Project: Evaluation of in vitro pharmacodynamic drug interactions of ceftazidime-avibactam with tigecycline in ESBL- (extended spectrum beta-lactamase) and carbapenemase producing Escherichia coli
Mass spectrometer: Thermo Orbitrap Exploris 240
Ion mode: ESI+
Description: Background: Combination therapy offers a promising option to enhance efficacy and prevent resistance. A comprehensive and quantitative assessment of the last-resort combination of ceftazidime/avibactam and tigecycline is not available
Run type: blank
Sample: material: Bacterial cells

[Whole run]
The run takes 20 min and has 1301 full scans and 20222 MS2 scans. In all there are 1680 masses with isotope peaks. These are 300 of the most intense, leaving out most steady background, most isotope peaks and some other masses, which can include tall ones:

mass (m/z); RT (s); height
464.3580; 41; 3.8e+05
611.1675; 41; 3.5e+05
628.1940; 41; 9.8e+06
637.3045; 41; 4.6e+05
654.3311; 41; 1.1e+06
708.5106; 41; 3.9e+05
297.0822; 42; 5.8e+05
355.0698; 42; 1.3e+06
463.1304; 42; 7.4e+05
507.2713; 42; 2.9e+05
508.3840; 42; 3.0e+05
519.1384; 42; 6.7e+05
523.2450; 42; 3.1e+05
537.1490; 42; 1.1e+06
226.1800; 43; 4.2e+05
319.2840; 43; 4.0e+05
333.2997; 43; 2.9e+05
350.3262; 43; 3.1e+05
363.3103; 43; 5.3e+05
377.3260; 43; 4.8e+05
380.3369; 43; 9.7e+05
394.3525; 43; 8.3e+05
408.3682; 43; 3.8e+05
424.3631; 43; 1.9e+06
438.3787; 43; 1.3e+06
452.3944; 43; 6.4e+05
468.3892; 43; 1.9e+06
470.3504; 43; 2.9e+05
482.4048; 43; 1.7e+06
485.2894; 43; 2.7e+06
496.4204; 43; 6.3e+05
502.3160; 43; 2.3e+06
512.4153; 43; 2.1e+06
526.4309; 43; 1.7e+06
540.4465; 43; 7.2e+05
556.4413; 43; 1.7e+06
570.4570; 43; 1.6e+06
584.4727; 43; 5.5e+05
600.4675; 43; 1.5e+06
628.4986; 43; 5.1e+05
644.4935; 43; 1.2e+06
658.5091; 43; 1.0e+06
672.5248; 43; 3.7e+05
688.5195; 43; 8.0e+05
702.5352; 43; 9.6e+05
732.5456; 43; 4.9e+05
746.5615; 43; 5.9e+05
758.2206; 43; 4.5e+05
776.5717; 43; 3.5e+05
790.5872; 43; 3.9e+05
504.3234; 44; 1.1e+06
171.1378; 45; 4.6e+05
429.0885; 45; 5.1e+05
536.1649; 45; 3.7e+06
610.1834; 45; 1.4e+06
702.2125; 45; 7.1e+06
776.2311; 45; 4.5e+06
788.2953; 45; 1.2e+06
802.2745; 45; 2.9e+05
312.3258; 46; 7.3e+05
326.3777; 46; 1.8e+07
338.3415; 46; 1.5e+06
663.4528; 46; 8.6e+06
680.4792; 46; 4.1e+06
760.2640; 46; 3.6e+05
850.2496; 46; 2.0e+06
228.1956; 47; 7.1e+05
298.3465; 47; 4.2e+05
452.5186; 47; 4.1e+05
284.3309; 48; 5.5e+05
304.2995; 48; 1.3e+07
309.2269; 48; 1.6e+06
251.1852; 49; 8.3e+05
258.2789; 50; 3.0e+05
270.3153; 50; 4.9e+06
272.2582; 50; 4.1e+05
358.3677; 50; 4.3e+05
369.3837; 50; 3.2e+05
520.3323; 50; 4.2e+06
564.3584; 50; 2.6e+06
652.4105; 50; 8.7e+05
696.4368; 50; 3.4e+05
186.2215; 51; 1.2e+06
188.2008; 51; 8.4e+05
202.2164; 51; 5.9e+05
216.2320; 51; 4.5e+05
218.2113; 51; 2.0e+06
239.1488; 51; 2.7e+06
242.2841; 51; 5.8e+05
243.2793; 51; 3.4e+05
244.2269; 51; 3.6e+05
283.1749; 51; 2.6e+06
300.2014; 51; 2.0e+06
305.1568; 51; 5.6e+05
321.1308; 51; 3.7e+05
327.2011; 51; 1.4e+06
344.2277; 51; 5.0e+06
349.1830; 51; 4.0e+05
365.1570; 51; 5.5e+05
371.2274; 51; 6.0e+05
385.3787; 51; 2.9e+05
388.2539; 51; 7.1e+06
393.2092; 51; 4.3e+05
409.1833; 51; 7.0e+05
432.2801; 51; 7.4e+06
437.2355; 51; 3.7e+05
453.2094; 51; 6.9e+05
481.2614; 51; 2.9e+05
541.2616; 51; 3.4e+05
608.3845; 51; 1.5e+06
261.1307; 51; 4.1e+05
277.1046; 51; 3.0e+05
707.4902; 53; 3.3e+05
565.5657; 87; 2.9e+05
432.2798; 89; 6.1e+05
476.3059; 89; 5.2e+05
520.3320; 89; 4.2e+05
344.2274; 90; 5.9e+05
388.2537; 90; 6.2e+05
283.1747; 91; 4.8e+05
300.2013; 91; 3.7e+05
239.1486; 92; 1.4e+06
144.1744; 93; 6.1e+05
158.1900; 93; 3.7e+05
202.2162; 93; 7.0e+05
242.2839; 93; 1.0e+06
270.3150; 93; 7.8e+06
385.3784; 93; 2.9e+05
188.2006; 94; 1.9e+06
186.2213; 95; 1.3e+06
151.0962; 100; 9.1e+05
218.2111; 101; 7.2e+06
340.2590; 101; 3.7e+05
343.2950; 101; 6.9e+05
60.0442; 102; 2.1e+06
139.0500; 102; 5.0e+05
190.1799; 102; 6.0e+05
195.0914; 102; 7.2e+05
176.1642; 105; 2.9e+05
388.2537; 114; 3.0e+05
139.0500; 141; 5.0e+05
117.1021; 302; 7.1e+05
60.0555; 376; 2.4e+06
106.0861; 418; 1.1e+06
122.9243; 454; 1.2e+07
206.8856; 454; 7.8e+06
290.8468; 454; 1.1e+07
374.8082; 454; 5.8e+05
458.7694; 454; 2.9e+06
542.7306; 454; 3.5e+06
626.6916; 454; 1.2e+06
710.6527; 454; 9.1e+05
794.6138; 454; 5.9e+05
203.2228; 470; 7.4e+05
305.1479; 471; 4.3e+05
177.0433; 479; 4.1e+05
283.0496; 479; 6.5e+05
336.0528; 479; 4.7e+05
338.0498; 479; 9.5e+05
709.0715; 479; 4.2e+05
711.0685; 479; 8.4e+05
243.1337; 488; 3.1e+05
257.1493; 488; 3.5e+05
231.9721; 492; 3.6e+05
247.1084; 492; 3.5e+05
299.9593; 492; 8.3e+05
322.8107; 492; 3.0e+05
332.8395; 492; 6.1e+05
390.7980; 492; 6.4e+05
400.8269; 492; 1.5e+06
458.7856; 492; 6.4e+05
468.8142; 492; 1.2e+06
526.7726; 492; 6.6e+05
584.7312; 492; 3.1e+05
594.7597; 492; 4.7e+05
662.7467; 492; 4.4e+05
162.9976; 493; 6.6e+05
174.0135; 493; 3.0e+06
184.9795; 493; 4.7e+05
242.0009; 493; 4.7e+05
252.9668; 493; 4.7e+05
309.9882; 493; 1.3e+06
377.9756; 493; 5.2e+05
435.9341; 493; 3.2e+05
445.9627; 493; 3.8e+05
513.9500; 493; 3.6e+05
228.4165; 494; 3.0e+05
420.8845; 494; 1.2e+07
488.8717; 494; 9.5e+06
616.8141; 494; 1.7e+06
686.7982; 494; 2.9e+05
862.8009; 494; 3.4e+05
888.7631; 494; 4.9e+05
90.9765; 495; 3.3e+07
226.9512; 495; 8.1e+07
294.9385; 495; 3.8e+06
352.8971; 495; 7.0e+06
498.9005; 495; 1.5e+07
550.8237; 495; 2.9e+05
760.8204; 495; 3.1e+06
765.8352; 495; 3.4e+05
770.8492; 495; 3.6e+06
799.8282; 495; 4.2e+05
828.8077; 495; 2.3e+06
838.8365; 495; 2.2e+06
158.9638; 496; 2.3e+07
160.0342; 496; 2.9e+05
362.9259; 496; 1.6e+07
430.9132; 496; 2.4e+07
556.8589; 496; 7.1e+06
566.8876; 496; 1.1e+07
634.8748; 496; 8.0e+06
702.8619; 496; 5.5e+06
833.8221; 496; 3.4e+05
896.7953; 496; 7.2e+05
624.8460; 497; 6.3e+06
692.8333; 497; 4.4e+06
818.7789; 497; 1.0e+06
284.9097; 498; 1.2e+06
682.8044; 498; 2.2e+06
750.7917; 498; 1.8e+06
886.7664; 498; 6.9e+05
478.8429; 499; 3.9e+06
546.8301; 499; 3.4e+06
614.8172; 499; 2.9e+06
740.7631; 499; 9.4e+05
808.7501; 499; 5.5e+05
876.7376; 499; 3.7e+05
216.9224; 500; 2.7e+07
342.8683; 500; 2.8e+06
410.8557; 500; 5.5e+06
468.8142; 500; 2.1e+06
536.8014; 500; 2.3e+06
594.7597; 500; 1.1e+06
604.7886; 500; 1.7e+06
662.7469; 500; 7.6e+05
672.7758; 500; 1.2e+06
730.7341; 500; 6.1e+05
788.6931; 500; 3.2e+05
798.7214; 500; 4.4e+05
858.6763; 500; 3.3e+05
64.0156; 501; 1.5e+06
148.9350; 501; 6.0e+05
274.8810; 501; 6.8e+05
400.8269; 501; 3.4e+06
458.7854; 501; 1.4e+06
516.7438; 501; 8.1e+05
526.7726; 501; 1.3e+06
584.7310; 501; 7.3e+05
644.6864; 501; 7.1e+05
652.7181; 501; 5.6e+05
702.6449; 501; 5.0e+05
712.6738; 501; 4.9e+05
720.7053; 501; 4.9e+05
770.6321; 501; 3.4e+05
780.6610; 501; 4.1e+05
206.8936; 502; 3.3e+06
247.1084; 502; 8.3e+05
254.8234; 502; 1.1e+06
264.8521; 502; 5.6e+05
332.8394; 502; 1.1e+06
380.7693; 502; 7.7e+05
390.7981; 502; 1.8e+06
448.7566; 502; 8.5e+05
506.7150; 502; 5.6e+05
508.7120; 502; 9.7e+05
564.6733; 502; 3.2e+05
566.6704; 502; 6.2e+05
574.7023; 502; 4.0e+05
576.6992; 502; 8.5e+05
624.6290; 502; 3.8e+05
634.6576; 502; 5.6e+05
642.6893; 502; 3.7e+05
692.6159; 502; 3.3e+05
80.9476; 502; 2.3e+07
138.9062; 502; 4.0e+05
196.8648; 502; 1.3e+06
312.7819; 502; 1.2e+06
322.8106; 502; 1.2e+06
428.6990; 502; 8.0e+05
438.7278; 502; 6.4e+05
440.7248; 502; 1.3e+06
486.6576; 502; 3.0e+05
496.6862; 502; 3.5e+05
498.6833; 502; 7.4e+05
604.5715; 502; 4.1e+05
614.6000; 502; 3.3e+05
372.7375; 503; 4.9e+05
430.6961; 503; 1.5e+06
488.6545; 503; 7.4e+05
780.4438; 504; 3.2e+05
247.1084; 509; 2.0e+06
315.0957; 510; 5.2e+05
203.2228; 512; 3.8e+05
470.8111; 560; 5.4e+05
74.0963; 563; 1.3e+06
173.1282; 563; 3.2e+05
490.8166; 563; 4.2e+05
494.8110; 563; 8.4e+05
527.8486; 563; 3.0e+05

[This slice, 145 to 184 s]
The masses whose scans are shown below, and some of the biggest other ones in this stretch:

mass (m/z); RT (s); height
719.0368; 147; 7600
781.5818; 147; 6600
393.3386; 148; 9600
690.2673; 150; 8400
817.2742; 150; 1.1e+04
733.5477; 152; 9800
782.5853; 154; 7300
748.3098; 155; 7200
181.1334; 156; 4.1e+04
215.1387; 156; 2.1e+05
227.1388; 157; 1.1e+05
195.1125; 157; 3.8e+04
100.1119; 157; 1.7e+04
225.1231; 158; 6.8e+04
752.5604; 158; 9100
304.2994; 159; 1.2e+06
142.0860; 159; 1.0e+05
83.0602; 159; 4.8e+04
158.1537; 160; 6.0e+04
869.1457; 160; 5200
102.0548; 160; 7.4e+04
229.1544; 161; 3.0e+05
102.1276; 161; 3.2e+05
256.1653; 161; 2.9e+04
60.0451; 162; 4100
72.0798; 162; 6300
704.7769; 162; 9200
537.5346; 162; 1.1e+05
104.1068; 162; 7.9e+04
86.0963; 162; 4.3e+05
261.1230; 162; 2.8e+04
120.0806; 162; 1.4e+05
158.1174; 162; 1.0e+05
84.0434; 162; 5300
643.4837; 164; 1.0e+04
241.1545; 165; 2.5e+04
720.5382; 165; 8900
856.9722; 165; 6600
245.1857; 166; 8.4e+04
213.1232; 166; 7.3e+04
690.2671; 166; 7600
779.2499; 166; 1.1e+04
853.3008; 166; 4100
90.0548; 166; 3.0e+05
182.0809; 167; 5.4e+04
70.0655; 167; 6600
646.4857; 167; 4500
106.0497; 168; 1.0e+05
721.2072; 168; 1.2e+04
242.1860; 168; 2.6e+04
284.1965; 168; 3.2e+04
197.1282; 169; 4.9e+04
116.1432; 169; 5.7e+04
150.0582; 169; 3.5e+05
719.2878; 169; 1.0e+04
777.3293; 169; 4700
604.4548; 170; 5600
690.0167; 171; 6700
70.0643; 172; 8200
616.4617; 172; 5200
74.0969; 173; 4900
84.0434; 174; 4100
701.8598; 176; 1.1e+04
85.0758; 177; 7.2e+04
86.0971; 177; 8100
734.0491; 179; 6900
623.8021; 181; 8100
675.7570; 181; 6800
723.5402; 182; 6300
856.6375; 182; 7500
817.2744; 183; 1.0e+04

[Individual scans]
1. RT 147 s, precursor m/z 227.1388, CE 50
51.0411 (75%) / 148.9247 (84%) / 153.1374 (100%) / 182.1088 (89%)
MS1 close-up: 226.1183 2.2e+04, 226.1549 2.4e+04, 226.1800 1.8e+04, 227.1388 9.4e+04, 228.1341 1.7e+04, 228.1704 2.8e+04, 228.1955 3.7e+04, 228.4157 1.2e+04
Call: The ion is C11H19N2O3+. This scan alone may not settle the call. Much of the strong signal is not assigned to this ion.

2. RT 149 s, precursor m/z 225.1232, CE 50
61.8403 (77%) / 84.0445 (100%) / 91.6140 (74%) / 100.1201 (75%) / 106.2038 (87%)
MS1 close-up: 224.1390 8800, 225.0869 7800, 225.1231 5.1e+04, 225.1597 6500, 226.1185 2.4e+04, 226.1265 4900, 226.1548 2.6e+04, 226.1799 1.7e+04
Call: The ion is C11H17N2O3+. This scan alone may not settle the call. Much of the strong signal is not assigned to this ion.

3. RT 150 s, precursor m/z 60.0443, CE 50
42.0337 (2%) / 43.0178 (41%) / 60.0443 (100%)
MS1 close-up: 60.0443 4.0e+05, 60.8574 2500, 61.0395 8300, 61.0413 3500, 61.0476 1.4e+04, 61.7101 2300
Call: The ion is C2H6NO+. Class: Carboximidic acids and derivatives.
Peaks:
  42.0337 C2H4N+ (H2O lost)
  43.0178 C2H3O+ (NH3 lost)
  60.0443 C2H6NO+ precursor

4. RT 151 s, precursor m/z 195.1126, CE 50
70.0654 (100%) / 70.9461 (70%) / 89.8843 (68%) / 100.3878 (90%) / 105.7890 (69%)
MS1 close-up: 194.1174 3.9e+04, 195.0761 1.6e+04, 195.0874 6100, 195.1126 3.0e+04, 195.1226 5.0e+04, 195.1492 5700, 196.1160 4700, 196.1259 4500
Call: Best ion formula, uncertain: C10H15N2O2+. Much of the strong signal is not assigned to this ion. The spectrum may be mixed.

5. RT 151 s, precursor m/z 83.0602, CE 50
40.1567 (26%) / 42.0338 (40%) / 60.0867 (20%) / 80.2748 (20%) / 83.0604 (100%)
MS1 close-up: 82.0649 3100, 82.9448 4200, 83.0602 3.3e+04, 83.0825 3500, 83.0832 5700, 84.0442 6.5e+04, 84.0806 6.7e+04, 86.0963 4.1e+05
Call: The ion is C4H7N2+. Possibly formed in the source.

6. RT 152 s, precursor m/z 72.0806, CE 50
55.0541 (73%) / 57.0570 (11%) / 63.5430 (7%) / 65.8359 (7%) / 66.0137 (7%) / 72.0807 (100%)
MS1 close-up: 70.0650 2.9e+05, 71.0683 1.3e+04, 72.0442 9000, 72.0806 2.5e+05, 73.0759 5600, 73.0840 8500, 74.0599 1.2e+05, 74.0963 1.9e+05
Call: The ion is C4H10N+. Possibly formed in the source.
Peaks:
  55.0541 C4H7+ (NH3 lost)
  72.0807 C4H10N+ precursor

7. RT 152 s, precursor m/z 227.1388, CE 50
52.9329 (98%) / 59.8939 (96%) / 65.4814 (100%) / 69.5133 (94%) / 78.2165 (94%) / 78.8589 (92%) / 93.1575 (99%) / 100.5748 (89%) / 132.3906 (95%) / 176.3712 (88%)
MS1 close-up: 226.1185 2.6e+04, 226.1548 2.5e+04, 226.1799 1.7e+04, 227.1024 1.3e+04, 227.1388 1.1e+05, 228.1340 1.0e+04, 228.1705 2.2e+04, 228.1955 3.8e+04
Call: Best ion formula, uncertain: C11H19N2O3+. This scan alone may not settle the call. Much of the strong signal is not assigned to this ion.

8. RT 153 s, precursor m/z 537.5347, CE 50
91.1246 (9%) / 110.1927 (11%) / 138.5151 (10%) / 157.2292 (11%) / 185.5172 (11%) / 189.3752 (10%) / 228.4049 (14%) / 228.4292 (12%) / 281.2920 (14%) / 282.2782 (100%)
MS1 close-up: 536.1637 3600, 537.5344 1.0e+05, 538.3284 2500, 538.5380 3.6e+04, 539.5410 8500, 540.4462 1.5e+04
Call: The ion is C34H69N2O2+.

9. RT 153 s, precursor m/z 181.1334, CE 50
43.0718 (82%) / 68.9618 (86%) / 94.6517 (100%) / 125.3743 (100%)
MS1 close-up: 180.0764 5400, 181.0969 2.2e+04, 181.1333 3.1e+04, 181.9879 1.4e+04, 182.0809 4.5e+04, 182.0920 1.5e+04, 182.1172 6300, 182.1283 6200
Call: Best ion formula, uncertain: C10H17N2O+. This scan alone may not settle the call. Much of the strong signal is not assigned to this ion.

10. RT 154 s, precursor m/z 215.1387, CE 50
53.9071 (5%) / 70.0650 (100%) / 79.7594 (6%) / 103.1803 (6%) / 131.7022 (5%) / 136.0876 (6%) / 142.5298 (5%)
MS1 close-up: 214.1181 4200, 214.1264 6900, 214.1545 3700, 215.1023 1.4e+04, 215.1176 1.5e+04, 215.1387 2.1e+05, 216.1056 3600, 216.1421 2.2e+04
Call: Best ion formula, uncertain: C10H19N2O3+. Class: Carboxylic acids and derivatives.
Peaks:
  70.0650 C4H8N+

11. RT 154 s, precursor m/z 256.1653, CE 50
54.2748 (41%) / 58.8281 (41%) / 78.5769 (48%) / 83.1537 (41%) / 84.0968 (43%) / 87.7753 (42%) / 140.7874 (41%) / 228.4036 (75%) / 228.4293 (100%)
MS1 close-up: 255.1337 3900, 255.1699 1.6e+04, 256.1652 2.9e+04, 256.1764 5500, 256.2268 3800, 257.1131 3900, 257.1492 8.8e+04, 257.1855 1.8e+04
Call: The ion is C12H22N3O3+. This scan alone may not settle the call. Much of the strong signal is not assigned to this ion.

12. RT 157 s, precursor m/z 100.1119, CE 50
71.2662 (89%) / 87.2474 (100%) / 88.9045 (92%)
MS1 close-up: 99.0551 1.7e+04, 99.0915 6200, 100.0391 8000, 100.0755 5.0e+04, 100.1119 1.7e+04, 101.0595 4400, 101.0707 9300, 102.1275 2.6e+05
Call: Best ion formula, uncertain: C6H14N+. Possibly formed in the source. The spectrum may be mixed.

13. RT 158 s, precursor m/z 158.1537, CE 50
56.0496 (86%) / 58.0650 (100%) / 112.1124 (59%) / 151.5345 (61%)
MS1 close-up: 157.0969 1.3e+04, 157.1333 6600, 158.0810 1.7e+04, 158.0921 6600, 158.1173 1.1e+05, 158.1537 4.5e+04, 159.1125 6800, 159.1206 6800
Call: Likely formula C9H19NO ([M+H]+, ion C9H20NO+). The spectrum may be mixed.
Peaks:
  56.0496 C3H6N+
  58.0650 C3H8N+
  112.1124 C7H14N+ (C2H6O lost)

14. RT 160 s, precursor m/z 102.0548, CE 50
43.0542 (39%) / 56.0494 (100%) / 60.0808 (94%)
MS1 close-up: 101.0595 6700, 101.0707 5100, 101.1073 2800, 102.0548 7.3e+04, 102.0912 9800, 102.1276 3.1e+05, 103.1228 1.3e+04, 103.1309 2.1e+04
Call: Likely formula C4H7NO2 ([M+H]+, ion C4H8NO2+). The spectrum may be mixed.
Peaks:
  43.0542 C3H7+ (CHNO2 lost)
  56.0494 C3H6N+ (CH2O2 lost)

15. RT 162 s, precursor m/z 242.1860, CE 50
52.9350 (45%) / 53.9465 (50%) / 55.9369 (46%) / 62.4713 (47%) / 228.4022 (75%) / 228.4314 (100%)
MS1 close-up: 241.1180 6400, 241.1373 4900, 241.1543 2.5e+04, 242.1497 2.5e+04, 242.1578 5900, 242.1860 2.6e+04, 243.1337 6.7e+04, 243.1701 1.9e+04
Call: The ion is C12H24N3O2+. This scan alone may not settle the call. Much of the strong signal is not assigned to this ion. The spectrum may be mixed.

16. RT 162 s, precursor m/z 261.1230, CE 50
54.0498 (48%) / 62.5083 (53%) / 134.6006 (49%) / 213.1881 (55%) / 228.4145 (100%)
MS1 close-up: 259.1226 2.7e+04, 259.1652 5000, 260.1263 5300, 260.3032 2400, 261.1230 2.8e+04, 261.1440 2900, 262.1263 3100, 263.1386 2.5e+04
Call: The ion is C14H17N2O3+. This scan alone may not settle the call. Much of the strong signal is not assigned to this ion.

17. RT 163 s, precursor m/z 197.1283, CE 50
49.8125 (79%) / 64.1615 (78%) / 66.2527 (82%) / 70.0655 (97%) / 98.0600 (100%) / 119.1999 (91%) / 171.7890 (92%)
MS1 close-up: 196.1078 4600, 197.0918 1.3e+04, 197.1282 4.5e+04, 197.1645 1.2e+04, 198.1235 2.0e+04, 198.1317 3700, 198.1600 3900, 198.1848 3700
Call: Likely formula C10H16N2O2 ([M+H]+, ion C10H17N2O2+). Much of the strong signal is not assigned to this ion.

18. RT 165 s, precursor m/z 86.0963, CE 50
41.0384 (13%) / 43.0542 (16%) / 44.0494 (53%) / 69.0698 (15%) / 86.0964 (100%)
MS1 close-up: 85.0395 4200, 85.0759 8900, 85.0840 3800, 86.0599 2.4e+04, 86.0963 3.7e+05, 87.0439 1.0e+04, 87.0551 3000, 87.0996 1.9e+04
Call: The ion is C5H12N+. Possibly formed in the source.
Peaks:
  41.0384 C3H5+ (C2H7N lost)
  43.0542 C3H7+ (C2H5N lost)
  44.0494 C2H6N+ (C3H6 lost)
  69.0698 C5H9+ (NH3 lost)
  86.0964 C5H12N+ precursor

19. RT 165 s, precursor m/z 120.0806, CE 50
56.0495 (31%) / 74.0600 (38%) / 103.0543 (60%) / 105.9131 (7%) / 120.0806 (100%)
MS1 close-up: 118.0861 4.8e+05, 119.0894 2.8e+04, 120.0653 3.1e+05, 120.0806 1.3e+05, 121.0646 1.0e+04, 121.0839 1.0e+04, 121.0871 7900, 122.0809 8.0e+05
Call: The ion is C8H10N+.
Peaks:
  56.0495 C3H6N+ (C5H4 lost)
  103.0543 C8H7+ (NH3 lost)
  120.0806 C8H10N+ precursor

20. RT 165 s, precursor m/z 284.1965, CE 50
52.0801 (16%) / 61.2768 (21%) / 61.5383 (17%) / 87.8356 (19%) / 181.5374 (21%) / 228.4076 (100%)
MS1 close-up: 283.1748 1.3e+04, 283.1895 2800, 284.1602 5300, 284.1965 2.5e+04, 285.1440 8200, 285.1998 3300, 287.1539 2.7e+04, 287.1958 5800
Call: Best ion formula, uncertain: C14H26N3O3+. This ion alone may not settle the call. Much of the strong signal is not assigned to this ion.

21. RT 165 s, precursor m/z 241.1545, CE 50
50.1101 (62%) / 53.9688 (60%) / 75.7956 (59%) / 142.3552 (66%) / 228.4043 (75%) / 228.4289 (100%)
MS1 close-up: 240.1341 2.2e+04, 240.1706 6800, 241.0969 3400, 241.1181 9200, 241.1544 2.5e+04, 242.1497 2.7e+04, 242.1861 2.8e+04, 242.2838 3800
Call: The ion is C12H21N2O3+. This scan alone may not settle the call. Much of the strong signal is not assigned to this ion.

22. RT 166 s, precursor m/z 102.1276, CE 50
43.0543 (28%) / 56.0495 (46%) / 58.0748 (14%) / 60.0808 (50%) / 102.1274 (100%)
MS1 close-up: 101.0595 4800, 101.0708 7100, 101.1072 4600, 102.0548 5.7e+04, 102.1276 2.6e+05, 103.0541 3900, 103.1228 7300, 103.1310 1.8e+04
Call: The ion is C6H16N+. Class: Organonitrogen compounds.
Peaks:
  43.0543 C3H7+ (C3H9N lost)
  60.0808 C3H10N+ (C3H6 lost)
  102.1274 C6H16N+ precursor

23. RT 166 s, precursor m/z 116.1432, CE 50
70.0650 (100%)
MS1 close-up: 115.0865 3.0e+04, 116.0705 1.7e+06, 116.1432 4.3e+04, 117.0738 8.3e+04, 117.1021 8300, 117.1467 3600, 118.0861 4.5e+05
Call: Best ion formula, uncertain: C7H18N+. Much of the strong signal is not assigned to this ion. The spectrum may be mixed.

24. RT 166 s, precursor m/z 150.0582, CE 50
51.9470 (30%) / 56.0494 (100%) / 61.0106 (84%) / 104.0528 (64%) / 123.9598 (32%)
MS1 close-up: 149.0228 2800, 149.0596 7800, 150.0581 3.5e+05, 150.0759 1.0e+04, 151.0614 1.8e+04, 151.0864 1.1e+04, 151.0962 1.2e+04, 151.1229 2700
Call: Likely formula C5H11NO2S ([M+H]+, ion C5H12NO2S+). Class: Carboxylic acids and derivatives.
Peaks:
  56.0494 C3H6N+ (C2H6O2S lost)
  61.0106 C2H5S+ (C3H7NO2 lost)
  104.0528 C4H10NS+ (CH2O2 lost)
Chance of each structure for C5H11NO2S [M+H]+:
  0.32 Methionine, CSCCC(N)C(=O)O
  0.68 not listed

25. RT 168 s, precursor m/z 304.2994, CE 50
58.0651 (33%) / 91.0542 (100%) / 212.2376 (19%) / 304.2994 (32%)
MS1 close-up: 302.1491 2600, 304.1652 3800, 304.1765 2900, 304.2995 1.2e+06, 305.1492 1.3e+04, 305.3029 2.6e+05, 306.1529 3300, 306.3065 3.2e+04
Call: The ion is C21H38N+. Class: Benzene and substituted derivatives.
Peaks:
  58.0651 C3H8N+
  91.0542 C7H7+
  212.2376 C14H30N+ (C7H8 lost)
  304.2994 C21H38N+ precursor

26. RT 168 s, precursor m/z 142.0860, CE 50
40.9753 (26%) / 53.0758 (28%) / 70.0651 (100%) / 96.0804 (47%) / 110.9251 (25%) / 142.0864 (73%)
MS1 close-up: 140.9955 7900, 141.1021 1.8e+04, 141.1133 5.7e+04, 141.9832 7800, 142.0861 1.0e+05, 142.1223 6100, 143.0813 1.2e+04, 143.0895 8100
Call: The ion is C7H12NO2+.
Peaks:
  70.0651 C4H8N+ (C3H4O2 lost)
  96.0804 C6H10N+ (CH2O2 lost)
  142.0864 C7H12NO2+ precursor

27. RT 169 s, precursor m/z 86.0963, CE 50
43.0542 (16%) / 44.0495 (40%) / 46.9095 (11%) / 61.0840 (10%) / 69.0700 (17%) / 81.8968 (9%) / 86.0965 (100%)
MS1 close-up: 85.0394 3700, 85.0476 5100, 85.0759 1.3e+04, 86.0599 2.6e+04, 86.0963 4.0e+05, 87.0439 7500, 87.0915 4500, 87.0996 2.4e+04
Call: The ion is C5H12N+. Possibly formed in the source.
Peaks:
  43.0542 C3H7+ (C2H5N lost)
  44.0495 C2H6N+ (C3H6 lost)
  69.0700 C5H9+ (NH3 lost)
  86.0965 C5H12N+ precursor

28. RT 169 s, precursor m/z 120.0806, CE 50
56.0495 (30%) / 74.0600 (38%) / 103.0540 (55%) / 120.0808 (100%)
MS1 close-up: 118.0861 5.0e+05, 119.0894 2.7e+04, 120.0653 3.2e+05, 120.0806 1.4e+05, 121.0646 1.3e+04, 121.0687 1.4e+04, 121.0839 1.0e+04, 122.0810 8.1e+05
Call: The ion is C8H10N+.
Peaks:
  56.0495 C3H6N+ (C5H4 lost)
  103.0540 C8H7+ (NH3 lost)
  120.0808 C8H10N+ precursor

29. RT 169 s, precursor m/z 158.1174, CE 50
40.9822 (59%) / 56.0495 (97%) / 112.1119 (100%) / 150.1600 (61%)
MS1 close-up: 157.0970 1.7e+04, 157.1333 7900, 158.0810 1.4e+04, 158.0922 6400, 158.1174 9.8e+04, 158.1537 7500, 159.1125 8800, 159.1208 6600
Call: The ion is C8H16NO2+. Class: Carboxylic acids and derivatives.
Peaks:
  56.0495 C3H6N+
  112.1119 C7H14N+ (CH2O2 lost)

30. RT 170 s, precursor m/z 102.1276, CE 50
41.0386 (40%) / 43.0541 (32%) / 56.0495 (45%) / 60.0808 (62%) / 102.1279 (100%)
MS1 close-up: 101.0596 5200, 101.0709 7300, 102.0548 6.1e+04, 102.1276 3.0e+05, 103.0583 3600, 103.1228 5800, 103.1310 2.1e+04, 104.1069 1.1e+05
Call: The ion is C6H16N+. Class: Organonitrogen compounds.
Peaks:
  41.0386 C3H5+
  43.0541 C3H7+ (C3H9N lost)
  60.0808 C3H10N+ (C3H6 lost)
  102.1279 C6H16N+ precursor

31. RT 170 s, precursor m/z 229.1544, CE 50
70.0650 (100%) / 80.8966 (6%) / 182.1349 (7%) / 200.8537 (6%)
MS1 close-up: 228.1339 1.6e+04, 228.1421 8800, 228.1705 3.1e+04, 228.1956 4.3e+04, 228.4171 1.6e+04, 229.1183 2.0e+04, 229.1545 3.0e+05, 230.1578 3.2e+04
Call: The ion is C11H21N2O3+.
Peaks:
  70.0650 C4H8N+

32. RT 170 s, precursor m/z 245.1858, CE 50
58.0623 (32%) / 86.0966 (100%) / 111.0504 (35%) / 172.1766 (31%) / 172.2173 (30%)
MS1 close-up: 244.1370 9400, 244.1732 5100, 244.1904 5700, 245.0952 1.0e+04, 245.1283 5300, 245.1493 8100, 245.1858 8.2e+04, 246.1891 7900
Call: Best ion formula, uncertain: C12H25N2O3+.

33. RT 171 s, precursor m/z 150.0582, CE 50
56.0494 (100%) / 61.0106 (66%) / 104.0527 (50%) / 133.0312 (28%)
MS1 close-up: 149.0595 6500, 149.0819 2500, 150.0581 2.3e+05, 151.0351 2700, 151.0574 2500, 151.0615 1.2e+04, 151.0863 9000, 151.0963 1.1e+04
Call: Best structure, with high confidence: Methionine, CSCCC(N)C(=O)O (C5H11NO2S, [M+H]+). Class: Carboxylic acids and derivatives.
Peaks:
  56.0494 C3H6N+ (C2H6O2S lost)
  61.0106 C2H5S+ (C3H7NO2 lost)
  104.0527 C4H10NS+ (CH2O2 lost)
  133.0312 C5H9O2S+ (NH3 lost)
Chance of each structure for C5H11NO2S [M+H]+:
  0.91 Methionine, CSCCC(N)C(=O)O
  0.09 not listed

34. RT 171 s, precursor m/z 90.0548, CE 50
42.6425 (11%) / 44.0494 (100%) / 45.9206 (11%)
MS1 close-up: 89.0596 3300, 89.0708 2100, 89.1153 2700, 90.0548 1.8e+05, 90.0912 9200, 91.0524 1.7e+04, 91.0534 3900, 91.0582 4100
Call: Likely formula C3H7NO2 ([M+H]+, ion C3H8NO2+). This scan alone may not settle the call.
Peaks:
  44.0494 C2H6N+ (CH2O2 lost)
Chance of each structure for C3H7NO2 [M+H]+:
  0.31 Alanine, CC(N)C(=O)O
  0.03 Sarcosine, CNCC(=O)O
  0.66 not listed

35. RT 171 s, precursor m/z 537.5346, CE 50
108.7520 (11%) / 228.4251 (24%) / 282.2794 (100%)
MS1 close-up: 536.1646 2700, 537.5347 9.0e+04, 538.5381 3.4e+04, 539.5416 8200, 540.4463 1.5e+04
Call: The ion is C34H69N2O2+. This scan alone may not settle the call.
Peaks:
  282.2794 C18H36NO+

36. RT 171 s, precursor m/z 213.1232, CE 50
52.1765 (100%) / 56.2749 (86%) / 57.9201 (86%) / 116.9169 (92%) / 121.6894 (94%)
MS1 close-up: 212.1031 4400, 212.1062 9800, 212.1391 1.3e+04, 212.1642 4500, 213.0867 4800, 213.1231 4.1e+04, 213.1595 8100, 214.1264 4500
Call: The ion is C10H17N2O3+. This scan alone may not settle the call. Much of the strong signal is not assigned to this ion.

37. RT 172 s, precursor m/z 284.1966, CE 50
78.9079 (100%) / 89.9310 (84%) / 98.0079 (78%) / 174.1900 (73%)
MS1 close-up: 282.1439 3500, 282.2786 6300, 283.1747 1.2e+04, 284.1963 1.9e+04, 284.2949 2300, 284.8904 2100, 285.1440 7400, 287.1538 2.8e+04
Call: Best ion formula, uncertain: C14H26N3O3+. This ion alone may not settle the call. Much of the strong signal is not assigned to this ion.

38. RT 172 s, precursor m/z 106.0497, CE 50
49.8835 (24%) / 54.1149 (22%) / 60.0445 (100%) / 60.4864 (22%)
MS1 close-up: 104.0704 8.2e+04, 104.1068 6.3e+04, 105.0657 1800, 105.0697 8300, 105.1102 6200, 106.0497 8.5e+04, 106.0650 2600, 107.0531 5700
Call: [M+H]+ of C3H7NO3, probably SERINE, NC(CO)C(=O)O. Class: Carboxylic acids and derivatives. This scan alone may not settle the call.
Peaks:
  60.0445 C2H6NO+ (CH2O2 lost)
Chance of each structure for C3H7NO3 [M+H]+:
  0.79 SERINE, NC(CO)C(=O)O
  0.21 not listed

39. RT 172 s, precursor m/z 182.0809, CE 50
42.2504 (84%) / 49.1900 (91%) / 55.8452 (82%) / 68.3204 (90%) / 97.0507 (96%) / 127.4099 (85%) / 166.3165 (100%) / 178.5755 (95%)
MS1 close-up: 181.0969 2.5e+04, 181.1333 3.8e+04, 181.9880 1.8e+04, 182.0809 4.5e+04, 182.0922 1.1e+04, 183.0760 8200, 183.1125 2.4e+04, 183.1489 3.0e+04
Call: The ion is C9H12NO3+. This scan alone may not settle the call. Much of the strong signal is not assigned to this ion.

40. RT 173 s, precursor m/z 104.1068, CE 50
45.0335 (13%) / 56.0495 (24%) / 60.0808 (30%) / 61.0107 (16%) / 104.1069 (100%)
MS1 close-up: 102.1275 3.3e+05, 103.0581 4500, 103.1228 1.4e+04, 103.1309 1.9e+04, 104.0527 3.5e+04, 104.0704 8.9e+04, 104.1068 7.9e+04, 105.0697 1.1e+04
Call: [M]+ of C5H14NO, probably Choline, C[N+](C)(C)CCO. Class: Organonitrogen compounds. The spectrum may be mixed.
Peaks:
  45.0335 C2H5O+ (C3H9N lost)
  56.0495 C3H6N+
  60.0808 C3H10N+ protonated trimethylamine
  104.1069 C5H14NO+ precursor
Chance of each structure for C5H14NO [M]+:
  0.88 Choline, C[N+](C)(C)CCO
  0.12 not listed

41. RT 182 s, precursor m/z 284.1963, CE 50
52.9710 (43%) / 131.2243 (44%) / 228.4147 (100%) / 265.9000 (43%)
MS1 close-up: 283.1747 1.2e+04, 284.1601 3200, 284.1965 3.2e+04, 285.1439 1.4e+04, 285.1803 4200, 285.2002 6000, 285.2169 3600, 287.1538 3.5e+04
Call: Best ion formula, uncertain: C14H26N3O3+. This ion alone may not settle the call. Much of the strong signal is not assigned to this ion.

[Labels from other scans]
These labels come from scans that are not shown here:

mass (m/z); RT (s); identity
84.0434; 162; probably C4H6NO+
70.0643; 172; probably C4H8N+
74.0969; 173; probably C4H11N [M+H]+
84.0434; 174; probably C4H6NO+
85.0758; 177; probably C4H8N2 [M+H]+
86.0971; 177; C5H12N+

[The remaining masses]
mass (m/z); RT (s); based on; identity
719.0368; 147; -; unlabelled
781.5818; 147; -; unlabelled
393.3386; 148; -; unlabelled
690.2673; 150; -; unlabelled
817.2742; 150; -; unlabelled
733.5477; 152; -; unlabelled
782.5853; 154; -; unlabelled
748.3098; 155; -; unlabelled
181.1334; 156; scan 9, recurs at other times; tentatively C10H17N2O+ (the spectrum may be mixed) (perhaps background, or a peak's tail)
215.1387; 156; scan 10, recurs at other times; tentatively C10H19N2O3+ (perhaps background, or a peak's tail)
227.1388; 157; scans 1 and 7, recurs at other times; probably C11H19N2O3+ (the spectrum may be mixed) (perhaps background, or a peak's tail)
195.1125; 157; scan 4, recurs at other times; tentatively C10H15N2O2+ (the spectrum may be mixed) (perhaps background, or a peak's tail)
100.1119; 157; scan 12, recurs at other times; tentatively C6H14N+ (the spectrum may be mixed) (perhaps background, or a peak's tail)
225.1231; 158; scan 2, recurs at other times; probably C11H17N2O3+ (the spectrum may be mixed) (perhaps background, or a peak's tail)
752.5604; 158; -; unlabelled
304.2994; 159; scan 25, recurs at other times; C21H38N+ (perhaps background, or a peak's tail)
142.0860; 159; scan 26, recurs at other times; C7H12NO2+ (perhaps background, or a peak's tail)
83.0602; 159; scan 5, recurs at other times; probably C4H7N2+ (perhaps background, or a peak's tail)
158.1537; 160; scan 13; probably C9H19NO [M+H]+ (the spectrum may be mixed)
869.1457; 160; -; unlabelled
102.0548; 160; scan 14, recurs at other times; probably C4H7NO2 [M+H]+ (the spectrum may be mixed) (perhaps background, or a peak's tail)
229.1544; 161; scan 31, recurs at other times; C11H21N2O3+ (perhaps background, or a peak's tail)
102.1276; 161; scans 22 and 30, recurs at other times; C6H16N+ (perhaps background, or a peak's tail)
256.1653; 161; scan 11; probably C12H22N3O3+ (the spectrum may be mixed)
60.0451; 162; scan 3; C2H6NO+
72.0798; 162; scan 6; C4H10N+
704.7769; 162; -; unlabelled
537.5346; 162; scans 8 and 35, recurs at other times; probably C34H69N2O2+ (perhaps background, or a peak's tail)
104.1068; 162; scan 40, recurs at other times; likely Choline, C5H14NO [M]+ (the spectrum may be mixed) (perhaps background, or a peak's tail)
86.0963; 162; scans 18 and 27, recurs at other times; C5H12N+ (perhaps background, or a peak's tail)
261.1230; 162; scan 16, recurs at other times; probably C14H17N2O3+ (the spectrum may be mixed) (perhaps background, or a peak's tail)
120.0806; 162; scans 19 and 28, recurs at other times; C8H10N+ (perhaps background, or a peak's tail)
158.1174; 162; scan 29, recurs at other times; C8H16NO2+ (perhaps background, or a peak's tail)
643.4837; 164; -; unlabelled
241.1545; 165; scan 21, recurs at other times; probably C12H21N2O3+ (the spectrum may be mixed) (perhaps background, or a peak's tail)
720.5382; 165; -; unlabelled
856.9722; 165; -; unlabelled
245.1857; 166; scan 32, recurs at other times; tentatively C12H25N2O3+ (perhaps background, or a peak's tail)
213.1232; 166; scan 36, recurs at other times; probably C10H17N2O3+ (the spectrum may be mixed) (perhaps background, or a peak's tail)
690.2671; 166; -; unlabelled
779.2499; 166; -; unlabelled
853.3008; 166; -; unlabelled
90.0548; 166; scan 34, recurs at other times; probably C3H7NO2 [M+H]+ (perhaps background, or a peak's tail)
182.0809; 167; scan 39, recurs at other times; probably C9H12NO3+ (the spectrum may be mixed) (perhaps background, or a peak's tail)
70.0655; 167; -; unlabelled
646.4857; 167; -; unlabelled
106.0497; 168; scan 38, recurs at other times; likely SERINE, C3H7NO3 [M+H]+ (perhaps background, or a peak's tail)
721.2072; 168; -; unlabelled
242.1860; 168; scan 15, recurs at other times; probably C12H24N3O2+ (the spectrum may be mixed) (perhaps background, or a peak's tail)
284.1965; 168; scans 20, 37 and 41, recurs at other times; tentatively C14H26N3O3+ (the spectrum may be mixed) (perhaps background, or a peak's tail)
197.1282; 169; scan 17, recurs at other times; probably C10H16N2O2 [M+H]+ (the spectrum may be mixed) (perhaps background, or a peak's tail)
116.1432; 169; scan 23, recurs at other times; tentatively C7H18N+ (the spectrum may be mixed) (perhaps background, or a peak's tail)
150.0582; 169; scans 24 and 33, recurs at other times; Methionine, C5H11NO2S [M+H]+ (perhaps background, or a peak's tail)
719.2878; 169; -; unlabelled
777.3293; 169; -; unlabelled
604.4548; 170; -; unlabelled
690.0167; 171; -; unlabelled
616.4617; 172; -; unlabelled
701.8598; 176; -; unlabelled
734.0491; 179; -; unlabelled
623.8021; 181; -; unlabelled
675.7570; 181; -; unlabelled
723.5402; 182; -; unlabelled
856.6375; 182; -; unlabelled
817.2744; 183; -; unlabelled